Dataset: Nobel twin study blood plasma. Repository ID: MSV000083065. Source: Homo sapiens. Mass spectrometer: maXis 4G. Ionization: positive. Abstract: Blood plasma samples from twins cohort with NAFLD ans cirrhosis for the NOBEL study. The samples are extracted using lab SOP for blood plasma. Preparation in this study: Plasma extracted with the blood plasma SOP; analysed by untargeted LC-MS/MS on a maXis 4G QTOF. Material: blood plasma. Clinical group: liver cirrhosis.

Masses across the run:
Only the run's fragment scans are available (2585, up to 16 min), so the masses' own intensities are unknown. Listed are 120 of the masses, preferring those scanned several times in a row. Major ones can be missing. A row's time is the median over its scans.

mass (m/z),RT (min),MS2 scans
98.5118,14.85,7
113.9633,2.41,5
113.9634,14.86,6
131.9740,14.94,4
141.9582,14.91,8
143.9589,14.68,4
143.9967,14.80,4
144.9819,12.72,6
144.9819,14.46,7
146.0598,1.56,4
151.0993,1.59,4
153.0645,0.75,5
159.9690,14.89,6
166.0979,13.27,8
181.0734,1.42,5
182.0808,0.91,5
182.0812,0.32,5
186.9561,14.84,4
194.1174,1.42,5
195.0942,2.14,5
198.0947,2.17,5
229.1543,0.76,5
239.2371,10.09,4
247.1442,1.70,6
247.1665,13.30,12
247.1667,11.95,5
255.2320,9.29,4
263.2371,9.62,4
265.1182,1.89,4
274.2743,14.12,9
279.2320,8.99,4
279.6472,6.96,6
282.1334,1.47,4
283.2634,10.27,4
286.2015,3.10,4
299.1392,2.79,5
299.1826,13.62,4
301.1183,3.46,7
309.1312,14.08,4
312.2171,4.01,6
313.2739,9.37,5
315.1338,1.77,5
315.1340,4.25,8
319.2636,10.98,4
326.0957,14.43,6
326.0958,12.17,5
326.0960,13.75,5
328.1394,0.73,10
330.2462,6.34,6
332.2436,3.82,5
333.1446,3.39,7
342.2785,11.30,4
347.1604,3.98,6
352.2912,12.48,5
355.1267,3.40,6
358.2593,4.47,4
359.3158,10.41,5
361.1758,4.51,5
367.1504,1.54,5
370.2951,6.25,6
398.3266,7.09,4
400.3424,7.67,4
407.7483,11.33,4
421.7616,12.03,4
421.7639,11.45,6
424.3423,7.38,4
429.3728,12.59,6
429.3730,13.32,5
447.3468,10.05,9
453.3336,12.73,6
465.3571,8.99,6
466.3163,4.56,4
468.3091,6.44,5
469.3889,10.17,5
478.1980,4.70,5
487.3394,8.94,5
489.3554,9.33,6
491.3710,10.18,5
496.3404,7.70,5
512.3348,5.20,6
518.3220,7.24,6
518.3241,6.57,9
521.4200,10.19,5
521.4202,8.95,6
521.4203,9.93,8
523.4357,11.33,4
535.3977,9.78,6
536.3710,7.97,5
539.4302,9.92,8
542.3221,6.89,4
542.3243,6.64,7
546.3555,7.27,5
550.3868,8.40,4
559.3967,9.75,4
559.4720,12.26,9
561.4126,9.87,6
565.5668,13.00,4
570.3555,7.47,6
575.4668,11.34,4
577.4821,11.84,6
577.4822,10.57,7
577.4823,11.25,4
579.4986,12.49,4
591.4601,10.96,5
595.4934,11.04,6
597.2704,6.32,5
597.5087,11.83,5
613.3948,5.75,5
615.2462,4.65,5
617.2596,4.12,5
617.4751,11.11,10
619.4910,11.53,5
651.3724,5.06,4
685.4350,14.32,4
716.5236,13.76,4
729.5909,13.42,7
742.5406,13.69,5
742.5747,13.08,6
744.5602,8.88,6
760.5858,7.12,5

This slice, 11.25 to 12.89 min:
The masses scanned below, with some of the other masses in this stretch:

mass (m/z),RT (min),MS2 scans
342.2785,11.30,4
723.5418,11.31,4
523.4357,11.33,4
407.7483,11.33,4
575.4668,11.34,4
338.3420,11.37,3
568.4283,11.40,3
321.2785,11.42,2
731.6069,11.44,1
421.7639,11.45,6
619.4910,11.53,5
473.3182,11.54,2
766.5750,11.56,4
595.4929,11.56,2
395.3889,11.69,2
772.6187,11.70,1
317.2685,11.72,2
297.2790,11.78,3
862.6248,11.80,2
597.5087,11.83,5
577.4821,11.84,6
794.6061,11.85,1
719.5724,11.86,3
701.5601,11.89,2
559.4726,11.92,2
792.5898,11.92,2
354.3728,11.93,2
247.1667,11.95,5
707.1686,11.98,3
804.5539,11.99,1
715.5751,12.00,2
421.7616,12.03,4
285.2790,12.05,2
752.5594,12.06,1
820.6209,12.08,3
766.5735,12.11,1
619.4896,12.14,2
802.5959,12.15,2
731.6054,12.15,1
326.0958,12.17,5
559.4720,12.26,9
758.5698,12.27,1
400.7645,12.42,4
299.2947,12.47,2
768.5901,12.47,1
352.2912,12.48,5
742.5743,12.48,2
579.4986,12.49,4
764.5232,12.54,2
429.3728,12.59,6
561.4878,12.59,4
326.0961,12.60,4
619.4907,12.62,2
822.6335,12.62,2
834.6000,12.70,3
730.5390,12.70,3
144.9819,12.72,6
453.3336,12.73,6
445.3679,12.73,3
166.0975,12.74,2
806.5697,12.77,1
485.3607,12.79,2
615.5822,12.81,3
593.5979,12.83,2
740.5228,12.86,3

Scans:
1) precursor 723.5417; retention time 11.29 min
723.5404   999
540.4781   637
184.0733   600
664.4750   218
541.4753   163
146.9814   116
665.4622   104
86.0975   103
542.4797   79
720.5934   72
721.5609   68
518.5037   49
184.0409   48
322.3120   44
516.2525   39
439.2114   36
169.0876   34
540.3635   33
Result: Composition C39H77N2NaO6P+; not identified further. Confidence 0.99. Likely class: Sphingolipids.
Assigned peaks: m/z 146.9814 C2H5NaO4P+; m/z 540.4781 C36H62NO2+; m/z 665.4622 C35H67N2NaO6P+ (loss of C4H10); m/z 723.5404 C39H77N2NaO6P+ precursor

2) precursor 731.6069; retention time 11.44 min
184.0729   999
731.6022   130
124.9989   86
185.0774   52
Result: SM 36:1;O2, C41H83N2O6P, [M+H]+; sphingomyelin by its class-specific fragments.
Assigned peaks: m/z 184.0729 C5H15NO4P+; m/z 731.6022 C41H84N2O6P+ precursor

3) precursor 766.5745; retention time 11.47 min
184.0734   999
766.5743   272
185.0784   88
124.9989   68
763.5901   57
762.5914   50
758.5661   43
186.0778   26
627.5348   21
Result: Level 3: PC O-36:5 | C44H80NO7P | [M+H]+.
Assigned peaks: m/z 124.9989 C2H6O4P+; m/z 184.0734 C5H15NO4P+; m/z 766.5743 C44H81NO7P+ precursor

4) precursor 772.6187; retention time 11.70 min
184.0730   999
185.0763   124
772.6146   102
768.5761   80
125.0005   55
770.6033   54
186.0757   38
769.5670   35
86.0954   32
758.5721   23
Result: Level 3: PC O-36:2 | C44H86NO7P | [M+H]+.
Assigned peaks: m/z 125.0005 C2H6O4P+; m/z 184.0730 C5H15NO4P+; m/z 772.6146 C44H87NO7P+ precursor

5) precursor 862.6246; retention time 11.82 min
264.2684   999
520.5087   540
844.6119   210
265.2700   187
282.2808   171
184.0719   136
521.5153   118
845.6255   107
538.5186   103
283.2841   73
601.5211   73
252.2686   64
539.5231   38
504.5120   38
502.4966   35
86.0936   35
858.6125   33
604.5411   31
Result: [M+H]+ of C46H87NO13. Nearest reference: Hex2Cer 18:1;O2/16:0; the fit is partial. Double-bond positions are not determined. (dihexosylceramide).
Assigned peaks: m/z 252.2686 C17H34N+; m/z 264.2684 C18H34N+; m/z 502.4966 C34H64NO+; m/z 504.5120 C34H66NO+; m/z 520.5087 C34H66NO2+; m/z 538.5186 C34H68NO3+; m/z 844.6119 C46H86NO12+ (loss of H2O)

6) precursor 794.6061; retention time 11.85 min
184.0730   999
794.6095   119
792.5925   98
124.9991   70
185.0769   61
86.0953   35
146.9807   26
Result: Likely formula C46H84NO7P ([M+H]+, ion C46H85NO7P+). Confidence 0.95. Likely class: Glycerophospholipids.
Assigned peaks: m/z 124.9991 C2H6O4P+; m/z 184.0730 C5H15NO4P+; m/z 794.6095 C46H85NO7P+ precursor

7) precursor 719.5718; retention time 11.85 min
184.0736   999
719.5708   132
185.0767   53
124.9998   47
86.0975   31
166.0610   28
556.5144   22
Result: Likely formula C39H79N2O7P ([M+H]+, ion C39H80N2O7P+). Confidence 0.90.
Assigned peaks: m/z 124.9998 C2H6O4P+; m/z 184.0736 C5H15NO4P+; m/z 719.5708 C39H80N2O7P+ precursor

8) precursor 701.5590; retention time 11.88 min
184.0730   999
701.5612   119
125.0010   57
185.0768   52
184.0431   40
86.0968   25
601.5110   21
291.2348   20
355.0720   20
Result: Level 3: SM 34:2;O2 | C39H77N2O6P | [M+H]+.
Assigned peaks: m/z 184.0730 C5H15NO4P+; m/z 701.5612 C39H78N2O6P+ precursor

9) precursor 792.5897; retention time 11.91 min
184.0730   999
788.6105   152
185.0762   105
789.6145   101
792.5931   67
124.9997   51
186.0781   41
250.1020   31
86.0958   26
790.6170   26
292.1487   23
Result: Level 3: PC O-38:6 | C46H82NO7P | [M+H]+.
Assigned peaks: m/z 124.9997 C2H6O4P+; m/z 184.0730 C5H15NO4P+; m/z 792.5931 C46H83NO7P+ precursor

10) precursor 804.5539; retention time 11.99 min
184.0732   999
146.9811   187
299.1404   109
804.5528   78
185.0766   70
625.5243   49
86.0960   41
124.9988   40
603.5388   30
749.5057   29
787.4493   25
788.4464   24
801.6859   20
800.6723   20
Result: [M+H]+ of PC 38:7, C46H78NO8P. Confidence 0.95.
Assigned peaks: m/z 86.0960 C5H12N+; m/z 184.0732 C5H15NO4P+; m/z 299.1404 C15H24O4P+; m/z 804.5528 C46H79NO8P+ precursor

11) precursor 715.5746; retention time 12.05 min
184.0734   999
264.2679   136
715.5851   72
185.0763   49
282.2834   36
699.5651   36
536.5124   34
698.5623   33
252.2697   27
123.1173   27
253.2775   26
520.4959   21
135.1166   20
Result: sphingomyelin; SM 35:2;O2; C40H79N2O6P; [M+H]+.
Assigned peaks: m/z 184.0734 C5H15NO4P+; m/z 264.2679 C18H34N+

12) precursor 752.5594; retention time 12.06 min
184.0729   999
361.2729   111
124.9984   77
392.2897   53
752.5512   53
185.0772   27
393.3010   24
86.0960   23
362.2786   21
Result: Composition C43H79NO7P+; not identified further. Confidence 0.95. Likely class: Glycerophospholipids.
Assigned peaks: m/z 184.0729 C5H15NO4P+; m/z 361.2729 C23H37O3+; m/z 752.5512 C43H79NO7P+ precursor

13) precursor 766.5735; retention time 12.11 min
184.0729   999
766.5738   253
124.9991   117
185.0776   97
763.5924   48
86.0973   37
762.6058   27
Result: Level 3: PC O-36:5 | C44H80NO7P | [M+H]+.
Assigned peaks: m/z 124.9991 C2H6O4P+; m/z 184.0729 C5H15NO4P+; m/z 766.5738 C44H81NO7P+ precursor

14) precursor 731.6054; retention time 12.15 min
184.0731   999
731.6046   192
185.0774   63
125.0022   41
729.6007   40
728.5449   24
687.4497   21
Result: sphingomyelin; SM 36:1;O2; C41H83N2O6P; [M+H]+.
Assigned peaks: m/z 184.0731 C5H15NO4P+; m/z 731.6046 C41H84N2O6P+ precursor

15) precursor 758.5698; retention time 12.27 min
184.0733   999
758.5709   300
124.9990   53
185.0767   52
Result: Fragments are those of a phosphatidylcholine. Mass fits PC 34:2, C42H80NO8P, as [M+H]+.
Assigned peaks: m/z 124.9990 C2H6O4P+; m/z 184.0733 C5H15NO4P+; m/z 758.5709 C42H81NO8P+ precursor

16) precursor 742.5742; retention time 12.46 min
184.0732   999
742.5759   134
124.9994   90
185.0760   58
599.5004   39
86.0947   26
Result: Level 3: PC O-34:3 | C42H80NO7P | [M+H]+.
Assigned peaks: m/z 124.9994 C2H6O4P+; m/z 184.0732 C5H15NO4P+

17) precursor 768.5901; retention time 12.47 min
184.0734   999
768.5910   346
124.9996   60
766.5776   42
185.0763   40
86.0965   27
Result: ether phosphatidylcholine; PC O-36:4; C44H82NO7P; [M+H]+.
Assigned peaks: m/z 124.9996 C2H6O4P+; m/z 184.0734 C5H15NO4P+; m/z 768.5910 C44H83NO7P+ precursor

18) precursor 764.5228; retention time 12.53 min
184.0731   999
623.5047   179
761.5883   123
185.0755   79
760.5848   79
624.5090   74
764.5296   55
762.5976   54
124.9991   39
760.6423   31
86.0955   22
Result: Composition C43H75NO8P+; not identified further. Confidence 0.99. Likely class: Glycerophospholipids.
Assigned peaks: m/z 184.0731 C5H15NO4P+; m/z 623.5047 C37H70NO4P+•; m/z 764.5296 C43H75NO8P+ precursor

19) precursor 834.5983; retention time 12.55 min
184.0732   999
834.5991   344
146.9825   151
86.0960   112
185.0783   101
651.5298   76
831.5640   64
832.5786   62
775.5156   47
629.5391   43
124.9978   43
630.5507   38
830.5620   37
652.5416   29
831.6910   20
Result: [M+H]+ of PC 40:6, C48H84NO8P. Confidence 0.93.
Assigned peaks: m/z 86.0960 C5H12N+; m/z 184.0732 C5H15NO4P+; m/z 651.5298 C36H76O7P+; m/z 834.5991 C48H85NO8P+ precursor

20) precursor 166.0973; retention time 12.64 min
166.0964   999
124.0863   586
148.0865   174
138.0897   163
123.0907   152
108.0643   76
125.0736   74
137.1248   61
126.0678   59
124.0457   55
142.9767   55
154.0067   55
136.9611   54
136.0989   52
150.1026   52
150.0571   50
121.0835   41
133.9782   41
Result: Tentative composition C8H12N3O+. Confidence 0.55.
Assigned peaks: m/z 123.0907 C7H11N2+ (loss of HNCO); m/z 124.0863 C6H10N3+ (loss of C2H2O); m/z 148.0865 C8H10N3+ (loss of H2O); m/z 166.0964 C8H12N3O+ precursor
Structure candidates for C8H11N3O [M+H]+, most likely first: CC(=O)Nc1c(N)cccc1N (in silico) 0.07; N-(2,4-diaminophenyl)acetamide, CC(=O)Nc1ccc(N)cc1N 0.05; not listed 0.88

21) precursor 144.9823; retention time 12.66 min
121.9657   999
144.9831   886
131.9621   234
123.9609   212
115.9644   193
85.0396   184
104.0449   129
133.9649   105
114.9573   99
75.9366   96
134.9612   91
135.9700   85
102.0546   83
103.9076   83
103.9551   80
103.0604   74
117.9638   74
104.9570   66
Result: Likely inorganic or metal-containing ion. Confidence 0.80.

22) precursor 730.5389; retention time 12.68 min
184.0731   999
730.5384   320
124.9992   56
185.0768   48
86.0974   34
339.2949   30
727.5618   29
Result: [M+H]+ of PC 32:2, C40H76NO8P (rule-based lipid annotation). Sum composition; the individual chains are not resolved.
Assigned peaks: m/z 124.9992 C2H6O4P+; m/z 184.0731 C5H15NO4P+; m/z 730.5384 C40H77NO8P+ precursor

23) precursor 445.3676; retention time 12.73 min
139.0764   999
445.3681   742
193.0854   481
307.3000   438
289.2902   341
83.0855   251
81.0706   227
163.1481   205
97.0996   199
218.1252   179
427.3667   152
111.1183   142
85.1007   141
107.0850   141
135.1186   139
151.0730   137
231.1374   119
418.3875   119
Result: Tentative composition C29H49O3+.

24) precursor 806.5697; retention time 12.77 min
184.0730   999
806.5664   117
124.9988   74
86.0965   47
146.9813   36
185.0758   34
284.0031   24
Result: [M+H]+ of PC 38:6, C46H80NO8P. Confidence 0.96.
Assigned peaks: m/z 86.0965 C5H12N+; m/z 124.9988 C2H6O4P+; m/z 184.0730 C5H15NO4P+; m/z 806.5664 C46H81NO8P+ precursor

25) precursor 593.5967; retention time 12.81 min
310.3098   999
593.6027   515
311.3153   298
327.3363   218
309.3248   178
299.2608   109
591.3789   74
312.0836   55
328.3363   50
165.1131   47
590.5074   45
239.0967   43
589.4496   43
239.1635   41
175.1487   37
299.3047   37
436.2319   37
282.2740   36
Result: Formula candidates: C38H77N2O2+ 0.15.

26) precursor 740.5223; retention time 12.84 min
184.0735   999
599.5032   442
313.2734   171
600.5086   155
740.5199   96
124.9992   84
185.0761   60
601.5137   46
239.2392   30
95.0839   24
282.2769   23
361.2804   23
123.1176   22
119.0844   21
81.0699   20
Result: Composition C41H75NO8P+; not identified further. Confidence 1.00.
Assigned peaks: m/z 124.9992 C2H6O4P+; m/z 184.0735 C5H15NO4P+; m/z 313.2734 C19H37O3+; m/z 599.5032 C39H67O4+; m/z 740.5199 C41H75NO8P+ precursor

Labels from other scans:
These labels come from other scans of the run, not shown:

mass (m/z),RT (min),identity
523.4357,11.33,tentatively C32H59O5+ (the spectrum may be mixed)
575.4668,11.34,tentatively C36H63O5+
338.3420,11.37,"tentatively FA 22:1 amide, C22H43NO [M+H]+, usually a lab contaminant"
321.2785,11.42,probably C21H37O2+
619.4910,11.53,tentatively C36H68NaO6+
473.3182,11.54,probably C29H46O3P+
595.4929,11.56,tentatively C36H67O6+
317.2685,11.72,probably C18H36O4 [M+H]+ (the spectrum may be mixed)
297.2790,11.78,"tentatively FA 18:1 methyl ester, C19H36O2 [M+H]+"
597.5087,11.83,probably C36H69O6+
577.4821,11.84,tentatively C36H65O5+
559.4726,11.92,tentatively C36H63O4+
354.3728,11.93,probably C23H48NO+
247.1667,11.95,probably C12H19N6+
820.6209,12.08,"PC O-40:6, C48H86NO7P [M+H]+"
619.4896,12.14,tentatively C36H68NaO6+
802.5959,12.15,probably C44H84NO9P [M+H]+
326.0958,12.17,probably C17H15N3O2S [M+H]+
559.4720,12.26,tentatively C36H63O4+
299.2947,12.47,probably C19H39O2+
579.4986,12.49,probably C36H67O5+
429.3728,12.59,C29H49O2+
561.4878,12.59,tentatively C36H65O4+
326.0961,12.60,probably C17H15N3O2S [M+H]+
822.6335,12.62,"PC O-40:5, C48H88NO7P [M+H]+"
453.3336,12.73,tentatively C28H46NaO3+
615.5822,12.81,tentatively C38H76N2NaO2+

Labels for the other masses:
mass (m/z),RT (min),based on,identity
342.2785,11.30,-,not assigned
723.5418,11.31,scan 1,C39H77N2NaO6P+
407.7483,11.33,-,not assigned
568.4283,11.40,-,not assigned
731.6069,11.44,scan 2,"SM 36:1;O2, C41H83N2O6P [M+H]+"
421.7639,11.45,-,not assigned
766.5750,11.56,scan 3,"PC O-36:5, C44H80NO7P [M+H]+"
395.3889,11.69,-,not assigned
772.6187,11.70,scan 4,"PC O-36:2, C44H86NO7P [M+H]+"
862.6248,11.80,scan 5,"tentatively Hex2Cer 18:1;O2/16:0 or an isomer, C46H87NO13 [M+H]+"
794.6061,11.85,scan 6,probably C46H84NO7P [M+H]+
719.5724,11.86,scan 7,probably C39H79N2O7P [M+H]+
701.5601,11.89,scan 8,"SM 34:2;O2, C39H77N2O6P [M+H]+"
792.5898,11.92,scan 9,"PC O-38:6, C46H82NO7P [M+H]+"
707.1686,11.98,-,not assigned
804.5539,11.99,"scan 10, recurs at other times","PC 38:7, C46H78NO8P [M+H]+ (perhaps background, or a peak's tail)"
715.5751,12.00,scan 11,"SM 35:2;O2, C40H79N2O6P [M+H]+"
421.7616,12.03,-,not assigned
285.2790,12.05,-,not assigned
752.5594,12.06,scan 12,C43H79NO7P+
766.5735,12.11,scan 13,"PC O-36:5, C44H80NO7P [M+H]+"
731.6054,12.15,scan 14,"SM 36:1;O2, C41H83N2O6P [M+H]+"
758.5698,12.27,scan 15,"PC 34:2, C42H80NO8P [M+H]+"
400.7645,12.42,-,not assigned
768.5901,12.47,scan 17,"PC O-36:4, C44H82NO7P [M+H]+"
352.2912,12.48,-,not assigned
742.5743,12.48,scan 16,"PC O-34:3, C42H80NO7P [M+H]+"
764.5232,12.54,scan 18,C43H75NO8P+
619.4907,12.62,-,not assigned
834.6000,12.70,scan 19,"PC 40:6, C48H84NO8P [M+H]+"
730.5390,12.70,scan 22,"PC 32:2, C40H76NO8P [M+H]+"
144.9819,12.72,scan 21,probably an inorganic or metal-containing ion
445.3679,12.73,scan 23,tentatively C29H49O3+
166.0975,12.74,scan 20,tentatively C8H12N3O+
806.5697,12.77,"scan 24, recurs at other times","PC 38:6, C46H80NO8P [M+H]+ (perhaps background, or a peak's tail)"
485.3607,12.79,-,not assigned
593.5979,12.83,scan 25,not assigned
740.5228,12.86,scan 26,C41H75NO8P+